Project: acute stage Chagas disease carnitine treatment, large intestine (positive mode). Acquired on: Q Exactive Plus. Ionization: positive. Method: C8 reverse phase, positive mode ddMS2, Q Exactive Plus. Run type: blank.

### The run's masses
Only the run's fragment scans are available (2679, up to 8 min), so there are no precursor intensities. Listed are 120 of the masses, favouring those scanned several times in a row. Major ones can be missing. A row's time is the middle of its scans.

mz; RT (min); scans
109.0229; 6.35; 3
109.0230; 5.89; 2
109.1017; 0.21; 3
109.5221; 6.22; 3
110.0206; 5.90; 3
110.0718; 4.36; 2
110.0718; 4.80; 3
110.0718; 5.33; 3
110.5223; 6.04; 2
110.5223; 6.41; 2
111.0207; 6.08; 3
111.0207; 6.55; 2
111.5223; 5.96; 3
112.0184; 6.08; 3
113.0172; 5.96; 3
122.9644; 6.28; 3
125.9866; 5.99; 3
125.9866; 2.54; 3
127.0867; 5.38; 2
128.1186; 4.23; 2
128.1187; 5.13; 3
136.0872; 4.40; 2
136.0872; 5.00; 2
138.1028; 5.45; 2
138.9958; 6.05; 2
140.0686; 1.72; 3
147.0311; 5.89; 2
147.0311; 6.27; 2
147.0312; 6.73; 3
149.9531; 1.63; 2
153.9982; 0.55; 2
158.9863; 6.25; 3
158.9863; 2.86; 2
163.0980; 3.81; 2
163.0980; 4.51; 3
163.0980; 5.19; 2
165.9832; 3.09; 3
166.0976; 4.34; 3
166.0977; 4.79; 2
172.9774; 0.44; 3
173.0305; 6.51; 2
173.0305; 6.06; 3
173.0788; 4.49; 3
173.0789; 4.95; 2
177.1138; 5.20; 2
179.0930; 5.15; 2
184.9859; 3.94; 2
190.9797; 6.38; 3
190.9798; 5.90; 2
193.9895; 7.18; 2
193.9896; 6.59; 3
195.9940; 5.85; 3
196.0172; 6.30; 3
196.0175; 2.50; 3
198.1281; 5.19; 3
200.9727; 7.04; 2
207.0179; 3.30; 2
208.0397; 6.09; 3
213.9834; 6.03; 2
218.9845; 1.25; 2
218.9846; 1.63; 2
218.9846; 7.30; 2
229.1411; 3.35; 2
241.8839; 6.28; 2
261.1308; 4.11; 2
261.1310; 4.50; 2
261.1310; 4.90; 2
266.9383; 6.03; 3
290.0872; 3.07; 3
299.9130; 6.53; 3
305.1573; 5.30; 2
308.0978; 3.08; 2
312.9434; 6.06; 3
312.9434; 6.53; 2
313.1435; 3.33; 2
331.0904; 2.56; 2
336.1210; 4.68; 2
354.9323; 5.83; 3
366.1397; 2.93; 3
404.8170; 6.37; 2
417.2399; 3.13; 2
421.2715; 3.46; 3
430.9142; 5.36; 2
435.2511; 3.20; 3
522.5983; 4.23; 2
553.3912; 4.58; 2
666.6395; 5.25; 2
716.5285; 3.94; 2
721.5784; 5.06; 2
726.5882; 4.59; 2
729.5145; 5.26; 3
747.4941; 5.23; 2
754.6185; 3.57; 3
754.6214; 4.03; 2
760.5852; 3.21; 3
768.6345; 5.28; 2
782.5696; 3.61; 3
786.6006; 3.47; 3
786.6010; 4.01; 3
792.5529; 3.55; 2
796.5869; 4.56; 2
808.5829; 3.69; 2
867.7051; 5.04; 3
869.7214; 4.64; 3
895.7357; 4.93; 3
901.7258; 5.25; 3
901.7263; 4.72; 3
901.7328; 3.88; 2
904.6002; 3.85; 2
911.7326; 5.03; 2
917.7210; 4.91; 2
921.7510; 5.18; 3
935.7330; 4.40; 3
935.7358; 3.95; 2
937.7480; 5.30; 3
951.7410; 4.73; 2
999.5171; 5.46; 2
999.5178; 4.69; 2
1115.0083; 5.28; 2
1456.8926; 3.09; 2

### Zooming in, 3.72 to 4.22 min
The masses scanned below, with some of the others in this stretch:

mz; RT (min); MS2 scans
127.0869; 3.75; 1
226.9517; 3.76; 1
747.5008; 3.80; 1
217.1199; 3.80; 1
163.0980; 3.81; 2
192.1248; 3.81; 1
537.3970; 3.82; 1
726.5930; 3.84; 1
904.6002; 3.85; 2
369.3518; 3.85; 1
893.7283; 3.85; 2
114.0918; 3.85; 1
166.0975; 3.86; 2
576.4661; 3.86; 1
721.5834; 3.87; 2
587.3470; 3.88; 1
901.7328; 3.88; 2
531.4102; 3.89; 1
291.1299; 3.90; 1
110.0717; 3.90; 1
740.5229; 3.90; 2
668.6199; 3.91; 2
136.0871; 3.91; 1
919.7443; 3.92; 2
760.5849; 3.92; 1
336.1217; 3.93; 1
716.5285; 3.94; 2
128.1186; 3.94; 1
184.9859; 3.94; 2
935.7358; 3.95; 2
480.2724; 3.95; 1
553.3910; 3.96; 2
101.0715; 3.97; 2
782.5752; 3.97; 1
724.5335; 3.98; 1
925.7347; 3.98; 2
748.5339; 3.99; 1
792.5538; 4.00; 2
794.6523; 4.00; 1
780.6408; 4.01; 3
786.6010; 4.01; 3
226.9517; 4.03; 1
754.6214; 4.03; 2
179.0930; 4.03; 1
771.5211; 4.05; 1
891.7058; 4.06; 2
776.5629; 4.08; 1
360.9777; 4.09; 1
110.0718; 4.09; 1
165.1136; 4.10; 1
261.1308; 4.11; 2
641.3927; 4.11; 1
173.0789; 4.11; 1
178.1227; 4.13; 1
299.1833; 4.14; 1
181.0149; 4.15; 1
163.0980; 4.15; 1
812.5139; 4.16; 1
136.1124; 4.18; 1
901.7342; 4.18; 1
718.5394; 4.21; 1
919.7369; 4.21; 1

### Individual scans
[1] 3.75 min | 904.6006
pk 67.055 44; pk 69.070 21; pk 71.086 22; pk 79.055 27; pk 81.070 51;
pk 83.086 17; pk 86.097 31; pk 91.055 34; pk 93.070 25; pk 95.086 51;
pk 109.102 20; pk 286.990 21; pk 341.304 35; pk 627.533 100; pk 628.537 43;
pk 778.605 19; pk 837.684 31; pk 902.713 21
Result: Small ions: 109.102 C8H13+, 95.086 C7H11+, 93.070 C7H9+, 91.055 C7H7+, 86.097 C5H12N+, 83.086 C6H11+, 81.070 C6H9+, 79.055 C6H7+, 71.086 C5H11+, 69.070 C5H9+, 67.055 C5H7+. Commonly read as 91.055 (benzyl or tropylium), though other structures fit.

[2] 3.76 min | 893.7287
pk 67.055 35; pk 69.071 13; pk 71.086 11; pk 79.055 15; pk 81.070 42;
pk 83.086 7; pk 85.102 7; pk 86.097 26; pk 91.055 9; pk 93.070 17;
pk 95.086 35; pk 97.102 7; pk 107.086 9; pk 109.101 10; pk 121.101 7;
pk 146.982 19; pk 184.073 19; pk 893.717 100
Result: Small ions: 121.101 C9H13+, 109.101 C8H13+, 107.086 C8H11+, 97.102 C7H13+, 95.086 C7H11+, 93.070 C7H9+, 91.055 C7H7+, 86.097 C5H12N+, 85.102 C6H13+, 83.086 C6H11+, 81.070 C6H9+, 79.055 C6H7+, 71.086 C5H11+, 69.071 C5H9+, 67.055 C5H7+. Commonly read as 91.055 (benzyl or tropylium), though other structures fit.

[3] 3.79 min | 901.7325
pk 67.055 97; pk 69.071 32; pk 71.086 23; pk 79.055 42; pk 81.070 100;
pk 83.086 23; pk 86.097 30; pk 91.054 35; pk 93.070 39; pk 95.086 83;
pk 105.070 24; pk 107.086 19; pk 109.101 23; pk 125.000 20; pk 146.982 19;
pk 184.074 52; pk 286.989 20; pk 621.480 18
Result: Small ions: 109.101 C8H13+, 107.086 C8H11+, 105.070 C8H9+, 95.086 C7H11+, 93.070 C7H9+, 91.054 C7H7+, 86.097 C5H12N+, 83.086 C6H11+, 81.070 C6H9+, 79.055 C6H7+, 71.086 C5H11+, 69.071 C5H9+, 67.055 C5H7+. Commonly read as 91.054 (benzyl or tropylium), though other structures fit.

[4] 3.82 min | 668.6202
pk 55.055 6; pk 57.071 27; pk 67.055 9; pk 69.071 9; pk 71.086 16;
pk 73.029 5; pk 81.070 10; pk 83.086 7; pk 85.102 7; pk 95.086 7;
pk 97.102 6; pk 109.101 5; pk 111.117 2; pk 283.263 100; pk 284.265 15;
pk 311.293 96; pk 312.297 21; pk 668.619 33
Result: Tentative composition C41H82NO5+.
Assigned peaks: 55.055: C4H7+; 57.071: C4H9+; 67.055: C5H7+; 69.071: C5H9+; 71.086: C5H11+; 73.029: C3H5O2+; 81.070: C6H9+; 83.086: C6H11+; 85.102: C6H13+; 95.086: C7H11+; 97.102: C7H13+; 109.101: C8H13+; 283.263: C18H35O2+; 668.619: precursor

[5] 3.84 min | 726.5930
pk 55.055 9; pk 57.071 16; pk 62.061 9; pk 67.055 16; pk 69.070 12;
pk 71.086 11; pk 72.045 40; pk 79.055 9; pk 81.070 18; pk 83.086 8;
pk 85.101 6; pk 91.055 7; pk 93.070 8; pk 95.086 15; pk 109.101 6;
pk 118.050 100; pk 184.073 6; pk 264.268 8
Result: Small ions: 118.050 C4H8NO3+, 109.101 C8H13+, 95.086 C7H11+, 93.070 C7H9+, 91.055 C7H7+, 85.101 C6H13+, 83.086 C6H11+, 81.070 C6H9+, 79.055 C6H7+, 72.045 C3H6NO+, 71.086 C5H11+, 69.070 C5H9+, 67.055 C5H7+, 62.061 C2H8NO+, 57.071 C4H9+, 55.055 C4H7+.

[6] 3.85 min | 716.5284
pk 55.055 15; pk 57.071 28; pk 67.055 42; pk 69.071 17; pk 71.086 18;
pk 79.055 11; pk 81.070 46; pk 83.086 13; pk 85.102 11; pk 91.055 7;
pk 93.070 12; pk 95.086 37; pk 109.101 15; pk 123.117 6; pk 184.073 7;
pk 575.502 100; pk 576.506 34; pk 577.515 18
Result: Small ions: 123.117 C9H15+, 109.101 C8H13+, 95.086 C7H11+, 93.070 C7H9+, 91.055 C7H7+, 85.102 C6H13+, 83.086 C6H11+, 81.070 C6H9+, 79.055 C6H7+, 71.086 C5H11+, 69.071 C5H9+, 67.055 C5H7+, 57.071 C4H9+, 55.055 C4H7+.

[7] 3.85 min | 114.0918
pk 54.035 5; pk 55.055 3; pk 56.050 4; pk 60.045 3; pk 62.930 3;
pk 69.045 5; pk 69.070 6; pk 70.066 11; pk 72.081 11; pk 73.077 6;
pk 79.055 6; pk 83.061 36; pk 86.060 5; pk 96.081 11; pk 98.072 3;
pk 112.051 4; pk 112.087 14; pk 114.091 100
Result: Likely formula C6H11NO ([M+H]+, ion C6H12NO+).

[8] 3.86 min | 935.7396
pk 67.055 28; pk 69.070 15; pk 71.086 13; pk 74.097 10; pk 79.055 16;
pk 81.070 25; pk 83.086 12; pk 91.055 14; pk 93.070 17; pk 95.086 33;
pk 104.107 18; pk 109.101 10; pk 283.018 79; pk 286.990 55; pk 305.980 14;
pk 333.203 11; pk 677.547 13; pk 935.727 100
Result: Small ions: 109.101 C8H13+, 104.107 C5H14NO+, 95.086 C7H11+, 93.070 C7H9+, 91.055 C7H7+, 83.086 C6H11+, 81.070 C6H9+, 79.055 C6H7+, 74.097 C4H12N+, 71.086 C5H11+, 69.070 C5H9+, 67.055 C5H7+. Commonly read as 104.107 (choline), 91.055 (benzyl or tropylium), though other structures fit.

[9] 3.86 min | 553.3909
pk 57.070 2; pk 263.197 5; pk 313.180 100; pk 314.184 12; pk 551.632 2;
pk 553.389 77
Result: Likely formula C30H58O5S ([M+Na]+, ion C30H58NaO5S+).

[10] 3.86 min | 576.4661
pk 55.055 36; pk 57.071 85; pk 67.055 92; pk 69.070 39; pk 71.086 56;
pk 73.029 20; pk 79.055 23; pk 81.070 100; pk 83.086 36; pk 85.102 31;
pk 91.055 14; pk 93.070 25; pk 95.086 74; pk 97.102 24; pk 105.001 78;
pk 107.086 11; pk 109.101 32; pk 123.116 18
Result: Likely formula C32H62O5S ([M+NH4]+, ion C32H66NO5S+). Estimated probability 0.78.
Assigned peaks: 55.055: C4H7+; 57.071: C4H9+; 67.055: C5H7+; 69.070: C5H9+; 71.086: C5H11+; 73.029: C3H5O2+; 79.055: C6H7+; 81.070: C6H9+; 83.086: C6H11+; 85.102: C6H13+; 91.055: C7H7+; 93.070: C7H9+; 95.086: C7H11+; 97.102: C7H13+; 105.001: C3H5O2S+; 107.086: C8H11+; 109.101: C8H13+; 123.116: C9H15+

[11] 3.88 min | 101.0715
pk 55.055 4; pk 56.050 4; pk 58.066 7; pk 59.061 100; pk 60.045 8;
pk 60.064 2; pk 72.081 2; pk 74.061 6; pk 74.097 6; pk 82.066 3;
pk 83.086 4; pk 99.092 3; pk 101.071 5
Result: Likely formula C4H8N2O ([M+H]+, ion C4H9N2O+). Estimated probability 0.91. Likely class: Carboxylic acids and derivatives.
Assigned peaks: 58.066: C3H8N+ (HNCO lost); 59.061: C2H7N2+ (C2H2O lost); 60.045: C2H6NO+ (C2H3N lost); 74.061: C3H8NO+ (HCN lost); 101.071: precursor
Structure candidates for C4H8N2O [M+H]+, most likely first: CC(=O)N(C)C=N (in silico): 0.20; none of these: 0.80

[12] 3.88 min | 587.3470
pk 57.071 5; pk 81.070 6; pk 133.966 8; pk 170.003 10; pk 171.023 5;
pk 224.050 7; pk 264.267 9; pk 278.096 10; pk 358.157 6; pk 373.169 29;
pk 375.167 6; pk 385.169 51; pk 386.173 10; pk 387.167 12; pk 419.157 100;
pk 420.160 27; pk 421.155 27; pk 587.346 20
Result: Small ions: 81.070 C6H9+, 57.071 C4H9+.

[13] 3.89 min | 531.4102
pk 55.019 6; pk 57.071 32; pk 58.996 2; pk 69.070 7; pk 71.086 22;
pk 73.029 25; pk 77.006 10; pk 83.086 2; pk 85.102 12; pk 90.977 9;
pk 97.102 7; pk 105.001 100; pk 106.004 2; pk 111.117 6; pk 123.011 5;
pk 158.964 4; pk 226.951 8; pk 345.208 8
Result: Appears at about the same time as scan 9, and the two masses fit one molecule, C30H58O5S, as [M+Na]+ there and [M+H]+ here. Likely CCCCCCCCCCCCOC(=O)CCSCCC(=O)OCCCCCCC(O)CCCCC or a close isomer (C30H58O5S, [M+H]+). Estimated probability 0.86. Likely class: Carboxylic acids and derivatives.
Assigned peaks: 55.019: C3H3O+; 57.071: C4H9+; 69.070: C5H9+; 71.086: C5H11+; 73.029: C3H5O2+; 77.006: C2H5OS+; 85.102: C6H13+; 97.102: C7H13+; 105.001: C3H5O2S+; 111.117: C8H15+; 123.011: C3H7O3S+

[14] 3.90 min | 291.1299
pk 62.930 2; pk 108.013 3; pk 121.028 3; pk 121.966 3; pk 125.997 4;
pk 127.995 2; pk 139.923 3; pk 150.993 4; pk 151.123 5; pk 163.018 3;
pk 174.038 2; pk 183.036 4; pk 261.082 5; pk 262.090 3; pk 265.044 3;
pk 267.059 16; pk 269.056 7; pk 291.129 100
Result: Composition C20H20P+; not identified further.

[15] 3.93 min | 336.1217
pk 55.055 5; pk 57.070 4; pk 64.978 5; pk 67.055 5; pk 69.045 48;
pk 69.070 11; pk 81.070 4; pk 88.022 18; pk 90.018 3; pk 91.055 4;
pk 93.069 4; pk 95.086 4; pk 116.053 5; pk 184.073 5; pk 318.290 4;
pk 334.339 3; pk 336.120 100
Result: Composition C18H19NNaO4+; not identified further. Another ion of the same compound would help confirm this.

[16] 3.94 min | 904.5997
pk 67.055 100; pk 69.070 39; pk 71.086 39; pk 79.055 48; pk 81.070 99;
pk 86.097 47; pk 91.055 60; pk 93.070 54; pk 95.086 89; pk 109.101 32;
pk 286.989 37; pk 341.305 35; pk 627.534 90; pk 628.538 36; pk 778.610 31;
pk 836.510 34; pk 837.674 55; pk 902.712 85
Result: Small ions: 109.101 C8H13+, 95.086 C7H11+, 93.070 C7H9+, 91.055 C7H7+, 86.097 C5H12N+, 81.070 C6H9+, 79.055 C6H7+, 71.086 C5H11+, 69.070 C5H9+, 67.055 C5H7+. Commonly read as 91.055 (benzyl or tropylium), though other structures fit.

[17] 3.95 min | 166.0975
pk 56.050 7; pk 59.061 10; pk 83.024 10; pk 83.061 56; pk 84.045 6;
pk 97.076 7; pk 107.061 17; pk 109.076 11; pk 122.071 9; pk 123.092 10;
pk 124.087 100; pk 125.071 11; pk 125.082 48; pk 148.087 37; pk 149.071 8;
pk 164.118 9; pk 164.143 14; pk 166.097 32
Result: Likely formula C8H11N3O ([M+H]+, ion C8H12N3O+). Estimated probability 0.85.
Assigned peaks: 56.050: C3H6N+; 59.061: C2H7N2+; 83.024: C3H3N2O+ (C5H9N lost); 83.061: C4H7N2+ (C4H5NO lost); 84.045: C4H6NO+ (C4H6N2 lost); 97.076: C5H9N2+ (C3H3NO lost); 107.061: C6H7N2+ (C2H5NO lost); 109.076: C6H9N2+ (C2H3NO lost); 122.071: C6H8N3+ (C2H4O lost); 123.092: C7H11N2+ (HNCO lost); 124.087: C6H10N3+ (C2H2O lost); 125.071: C6H9N2O+ (C2H3N lost); 148.087: C8H10N3+ (H2O lost); 149.071: C8H9N2O+ (NH3 lost); 166.097: precursor
Structure candidates for C8H11N3O [M+H]+, most likely first: N-(2,5-dimethylpyrimidin-4-yl)acetamide, CC(=O)Nc1nc(C)ncc1C (in silico): 0.09; CC(=O)Nc1cnc(C)nc1C (in silico): 0.04; CC(=O)Nc1nc(C)cnc1C (in silico): 0.04; none of these: 0.83

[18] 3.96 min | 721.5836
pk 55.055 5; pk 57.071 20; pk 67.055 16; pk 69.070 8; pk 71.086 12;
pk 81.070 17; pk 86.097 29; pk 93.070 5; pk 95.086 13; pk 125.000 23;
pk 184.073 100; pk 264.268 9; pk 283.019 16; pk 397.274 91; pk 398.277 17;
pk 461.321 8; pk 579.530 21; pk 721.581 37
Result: Small ions: 95.086 C7H11+, 86.097 C5H12N+, 81.070 C6H9+, 71.086 C5H11+, 69.070 C5H9+, 67.055 C5H7+, 57.071 C4H9+, 55.055 C4H7+. Ranked ion formulas (unconfirmed): C39H82N2O7P+ 0.08.

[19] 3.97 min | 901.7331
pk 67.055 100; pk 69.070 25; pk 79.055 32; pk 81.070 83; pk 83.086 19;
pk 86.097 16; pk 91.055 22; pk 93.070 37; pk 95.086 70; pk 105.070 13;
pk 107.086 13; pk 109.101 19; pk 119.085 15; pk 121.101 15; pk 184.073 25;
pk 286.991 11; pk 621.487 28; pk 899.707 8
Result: Small ions: 121.101 C9H13+, 119.085 C9H11+, 109.101 C8H13+, 107.086 C8H11+, 105.070 C8H9+, 95.086 C7H11+, 93.070 C7H9+, 91.055 C7H7+, 86.097 C5H12N+, 83.086 C6H11+, 81.070 C6H9+, 79.055 C6H7+, 69.070 C5H9+, 67.055 C5H7+. Commonly read as 91.055 (benzyl or tropylium), though other structures fit.

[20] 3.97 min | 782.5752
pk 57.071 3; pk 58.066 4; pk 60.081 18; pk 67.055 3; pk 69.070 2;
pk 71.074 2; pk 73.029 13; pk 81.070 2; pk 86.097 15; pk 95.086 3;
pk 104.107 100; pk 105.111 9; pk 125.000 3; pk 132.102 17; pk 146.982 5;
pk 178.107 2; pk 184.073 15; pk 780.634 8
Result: Small ions: 104.107 C5H14NO+, 86.097 C5H12N+, 73.029 C3H5O2+, 60.081 C3H10N+. Commonly read as 104.107 (choline), though other structures fit.

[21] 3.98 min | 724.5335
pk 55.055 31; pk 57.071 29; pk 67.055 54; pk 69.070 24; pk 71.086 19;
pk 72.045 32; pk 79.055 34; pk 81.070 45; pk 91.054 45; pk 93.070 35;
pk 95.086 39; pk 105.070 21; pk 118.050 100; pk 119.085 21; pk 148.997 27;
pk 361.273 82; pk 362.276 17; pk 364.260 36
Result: Small ions: 119.085 C9H11+, 118.050 C4H8NO3+, 105.070 C8H9+, 95.086 C7H11+, 93.070 C7H9+, 91.054 C7H7+, 81.070 C6H9+, 79.055 C6H7+, 72.045 C3H6NO+, 71.086 C5H11+, 69.070 C5H9+, 67.055 C5H7+, 57.071 C4H9+, 55.055 C4H7+. Commonly read as 91.054 (benzyl or tropylium), though other structures fit. Ranked ion formulas (unconfirmed): C41H74NO9+ 0.20; C39H75NNaO9+ 0.12.

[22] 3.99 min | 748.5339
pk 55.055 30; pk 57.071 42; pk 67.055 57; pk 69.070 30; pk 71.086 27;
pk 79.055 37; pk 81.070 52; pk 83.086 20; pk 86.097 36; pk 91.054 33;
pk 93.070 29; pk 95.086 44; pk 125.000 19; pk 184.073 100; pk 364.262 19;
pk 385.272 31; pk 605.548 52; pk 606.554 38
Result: Small ions: 95.086 C7H11+, 93.070 C7H9+, 91.054 C7H7+, 86.097 C5H12N+, 83.086 C6H11+, 81.070 C6H9+, 79.055 C6H7+, 71.086 C5H11+, 69.070 C5H9+, 67.055 C5H7+, 57.071 C4H9+, 55.055 C4H7+. Commonly read as 91.054 (benzyl or tropylium), though other structures fit. Ranked ion formulas (unconfirmed): C41H75NNaO9+ 0.17.

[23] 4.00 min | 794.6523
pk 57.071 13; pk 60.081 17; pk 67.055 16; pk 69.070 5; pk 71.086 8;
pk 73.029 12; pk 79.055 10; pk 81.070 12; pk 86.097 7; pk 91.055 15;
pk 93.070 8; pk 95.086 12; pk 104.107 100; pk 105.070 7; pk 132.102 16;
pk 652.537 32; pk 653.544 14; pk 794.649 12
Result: Small ions: 132.102 C6H14NO2+, 105.070 C8H9+, 104.107 C5H14NO+, 95.086 C7H11+, 93.070 C7H9+, 91.055 C7H7+, 86.097 C5H12N+, 81.070 C6H9+, 79.055 C6H7+, 73.029 C3H5O2+, 71.086 C5H11+, 69.070 C5H9+, 67.055 C5H7+, 60.081 C3H10N+, 57.071 C4H9+. Commonly read as 104.107 (choline), 91.055 (benzyl or tropylium), though other structures fit.

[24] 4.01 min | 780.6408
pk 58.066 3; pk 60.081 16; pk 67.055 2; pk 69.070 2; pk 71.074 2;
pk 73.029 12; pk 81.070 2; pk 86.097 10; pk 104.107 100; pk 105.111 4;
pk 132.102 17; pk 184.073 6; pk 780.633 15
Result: Small ions: 104.107 C5H14NO+, 86.097 C5H12N+, 73.029 C3H5O2+, 60.081 C3H10N+. Commonly read as 104.107 (choline), though other structures fit.

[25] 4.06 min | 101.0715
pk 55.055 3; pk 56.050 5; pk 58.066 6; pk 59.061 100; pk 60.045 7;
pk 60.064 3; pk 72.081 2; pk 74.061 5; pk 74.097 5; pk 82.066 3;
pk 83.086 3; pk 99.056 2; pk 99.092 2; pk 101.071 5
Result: Likely formula C4H8N2O ([M+H]+, ion C4H9N2O+). Estimated probability 0.91.
Assigned peaks: 56.050: C3H6N+ (CH3NO lost); 58.066: C3H8N+ (HNCO lost); 59.061: C2H7N2+ (C2H2O lost); 60.045: C2H6NO+ (C2H3N lost); 74.061: C3H8NO+ (HCN lost); 101.071: precursor
Structure candidates for C4H8N2O [M+H]+, most likely first: CC(=O)N(C)C=N (in silico): 0.20; none of these: 0.80

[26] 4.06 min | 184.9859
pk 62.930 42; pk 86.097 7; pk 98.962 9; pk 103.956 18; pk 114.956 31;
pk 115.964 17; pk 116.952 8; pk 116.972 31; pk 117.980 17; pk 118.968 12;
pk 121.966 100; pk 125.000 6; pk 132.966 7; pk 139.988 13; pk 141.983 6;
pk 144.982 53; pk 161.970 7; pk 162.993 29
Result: Reads as inorganic or metal-containing ion. Estimated probability 0.80.

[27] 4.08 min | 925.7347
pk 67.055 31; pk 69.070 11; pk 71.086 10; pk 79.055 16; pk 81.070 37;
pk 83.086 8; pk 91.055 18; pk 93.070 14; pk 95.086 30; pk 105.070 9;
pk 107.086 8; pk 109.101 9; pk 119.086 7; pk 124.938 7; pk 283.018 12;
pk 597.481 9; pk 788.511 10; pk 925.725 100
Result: Small ions: 119.086 C9H11+, 109.101 C8H13+, 107.086 C8H11+, 105.070 C8H9+, 95.086 C7H11+, 93.070 C7H9+, 91.055 C7H7+, 83.086 C6H11+, 81.070 C6H9+, 79.055 C6H7+, 71.086 C5H11+, 69.070 C5H9+, 67.055 C5H7+. Commonly read as 91.055 (benzyl or tropylium), though other structures fit.

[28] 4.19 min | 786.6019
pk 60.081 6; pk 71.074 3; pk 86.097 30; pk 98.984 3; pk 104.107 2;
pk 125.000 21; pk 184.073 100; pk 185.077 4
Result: Fragments are those of a phosphatidylcholine. Mass fits PC 36:2, C44H84NO8P, as [M+H]+. Only the total of carbons and double bonds is known.
Assigned peaks: 60.081: C3H10N+; 86.097: C5H12N+; 125.000: C2H6O4P+; 184.073: C5H15NO4P+

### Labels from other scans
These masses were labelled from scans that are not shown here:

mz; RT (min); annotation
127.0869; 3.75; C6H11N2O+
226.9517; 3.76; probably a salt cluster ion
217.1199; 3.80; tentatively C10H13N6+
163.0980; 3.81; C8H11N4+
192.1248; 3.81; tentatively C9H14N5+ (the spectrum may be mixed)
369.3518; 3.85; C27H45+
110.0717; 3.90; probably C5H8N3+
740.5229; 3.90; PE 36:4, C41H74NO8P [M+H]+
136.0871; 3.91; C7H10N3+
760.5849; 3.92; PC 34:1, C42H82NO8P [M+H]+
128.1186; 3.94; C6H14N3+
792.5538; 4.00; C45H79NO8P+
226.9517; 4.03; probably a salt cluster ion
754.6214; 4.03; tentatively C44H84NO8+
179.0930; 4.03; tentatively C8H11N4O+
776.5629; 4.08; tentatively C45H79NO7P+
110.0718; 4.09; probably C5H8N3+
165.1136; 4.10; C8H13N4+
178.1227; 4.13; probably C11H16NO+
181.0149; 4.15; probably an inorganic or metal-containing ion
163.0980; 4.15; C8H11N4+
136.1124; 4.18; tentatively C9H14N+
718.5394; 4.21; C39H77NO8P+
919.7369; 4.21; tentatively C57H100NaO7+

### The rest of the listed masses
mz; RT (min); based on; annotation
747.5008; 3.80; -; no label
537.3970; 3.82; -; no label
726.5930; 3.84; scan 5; no label
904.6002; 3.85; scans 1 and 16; no label
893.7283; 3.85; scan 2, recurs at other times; no label (perhaps background, or a peak's tail)
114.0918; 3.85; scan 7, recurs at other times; probably C6H11NO [M+H]+ (perhaps background, or a peak's tail)
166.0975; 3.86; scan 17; probably C8H11N3O [M+H]+
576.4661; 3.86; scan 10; probably C32H62O5S [M+NH4]+
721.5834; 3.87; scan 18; no label
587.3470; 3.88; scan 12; no label
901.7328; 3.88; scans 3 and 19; no label
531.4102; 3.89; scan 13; likely CCCCCCCCCCCCOC(=O)CCSCCC(=O)OCCCCCCC(O)CCCCC or an isomer, C30H58O5S [M+H]+, usually a lab contaminant
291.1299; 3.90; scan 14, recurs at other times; probably C20H20P+ (perhaps background, or a peak's tail)
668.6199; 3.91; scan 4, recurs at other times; tentatively C41H82NO5+ (perhaps background, or a peak's tail)
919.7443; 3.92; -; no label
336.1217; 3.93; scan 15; probably C18H19NNaO4+
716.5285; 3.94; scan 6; no label
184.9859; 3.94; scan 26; probably an inorganic or metal-containing ion
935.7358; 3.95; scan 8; no label
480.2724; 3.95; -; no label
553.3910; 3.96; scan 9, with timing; probably [M+Na]+ of the molecule that gives 531.4102 (likely CCCCCCCCCCCCOC(=O)CCSCCC(=O)OCCCCCCC(O)CCCCC or an isomer), usually a lab contaminant
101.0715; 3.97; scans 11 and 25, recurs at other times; probably C4H8N2O [M+H]+ (perhaps background, or a peak's tail)
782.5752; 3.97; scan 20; no label
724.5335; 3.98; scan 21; no label
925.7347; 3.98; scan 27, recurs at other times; no label (perhaps background, or a peak's tail)
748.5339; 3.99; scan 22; no label
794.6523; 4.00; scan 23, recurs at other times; no label (perhaps background, or a peak's tail)
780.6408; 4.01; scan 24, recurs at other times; no label (perhaps background, or a peak's tail)
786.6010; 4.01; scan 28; PC 36:2, C44H84NO8P [M+H]+
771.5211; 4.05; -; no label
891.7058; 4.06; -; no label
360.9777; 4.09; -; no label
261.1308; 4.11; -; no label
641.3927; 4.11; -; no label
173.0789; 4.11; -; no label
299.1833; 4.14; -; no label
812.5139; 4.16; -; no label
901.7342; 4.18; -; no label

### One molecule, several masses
- At 3.89 min, 2 masses probably come from one molecule, likely CCCCCCCCCCCCOC(=O)CCSCCC(=O)OCCCCCCC(O)CCCCC or an isomer (C30H58O5S), usually a lab contaminant: 531.4102 [M+H]+ and 553.3910 [M+Na]+.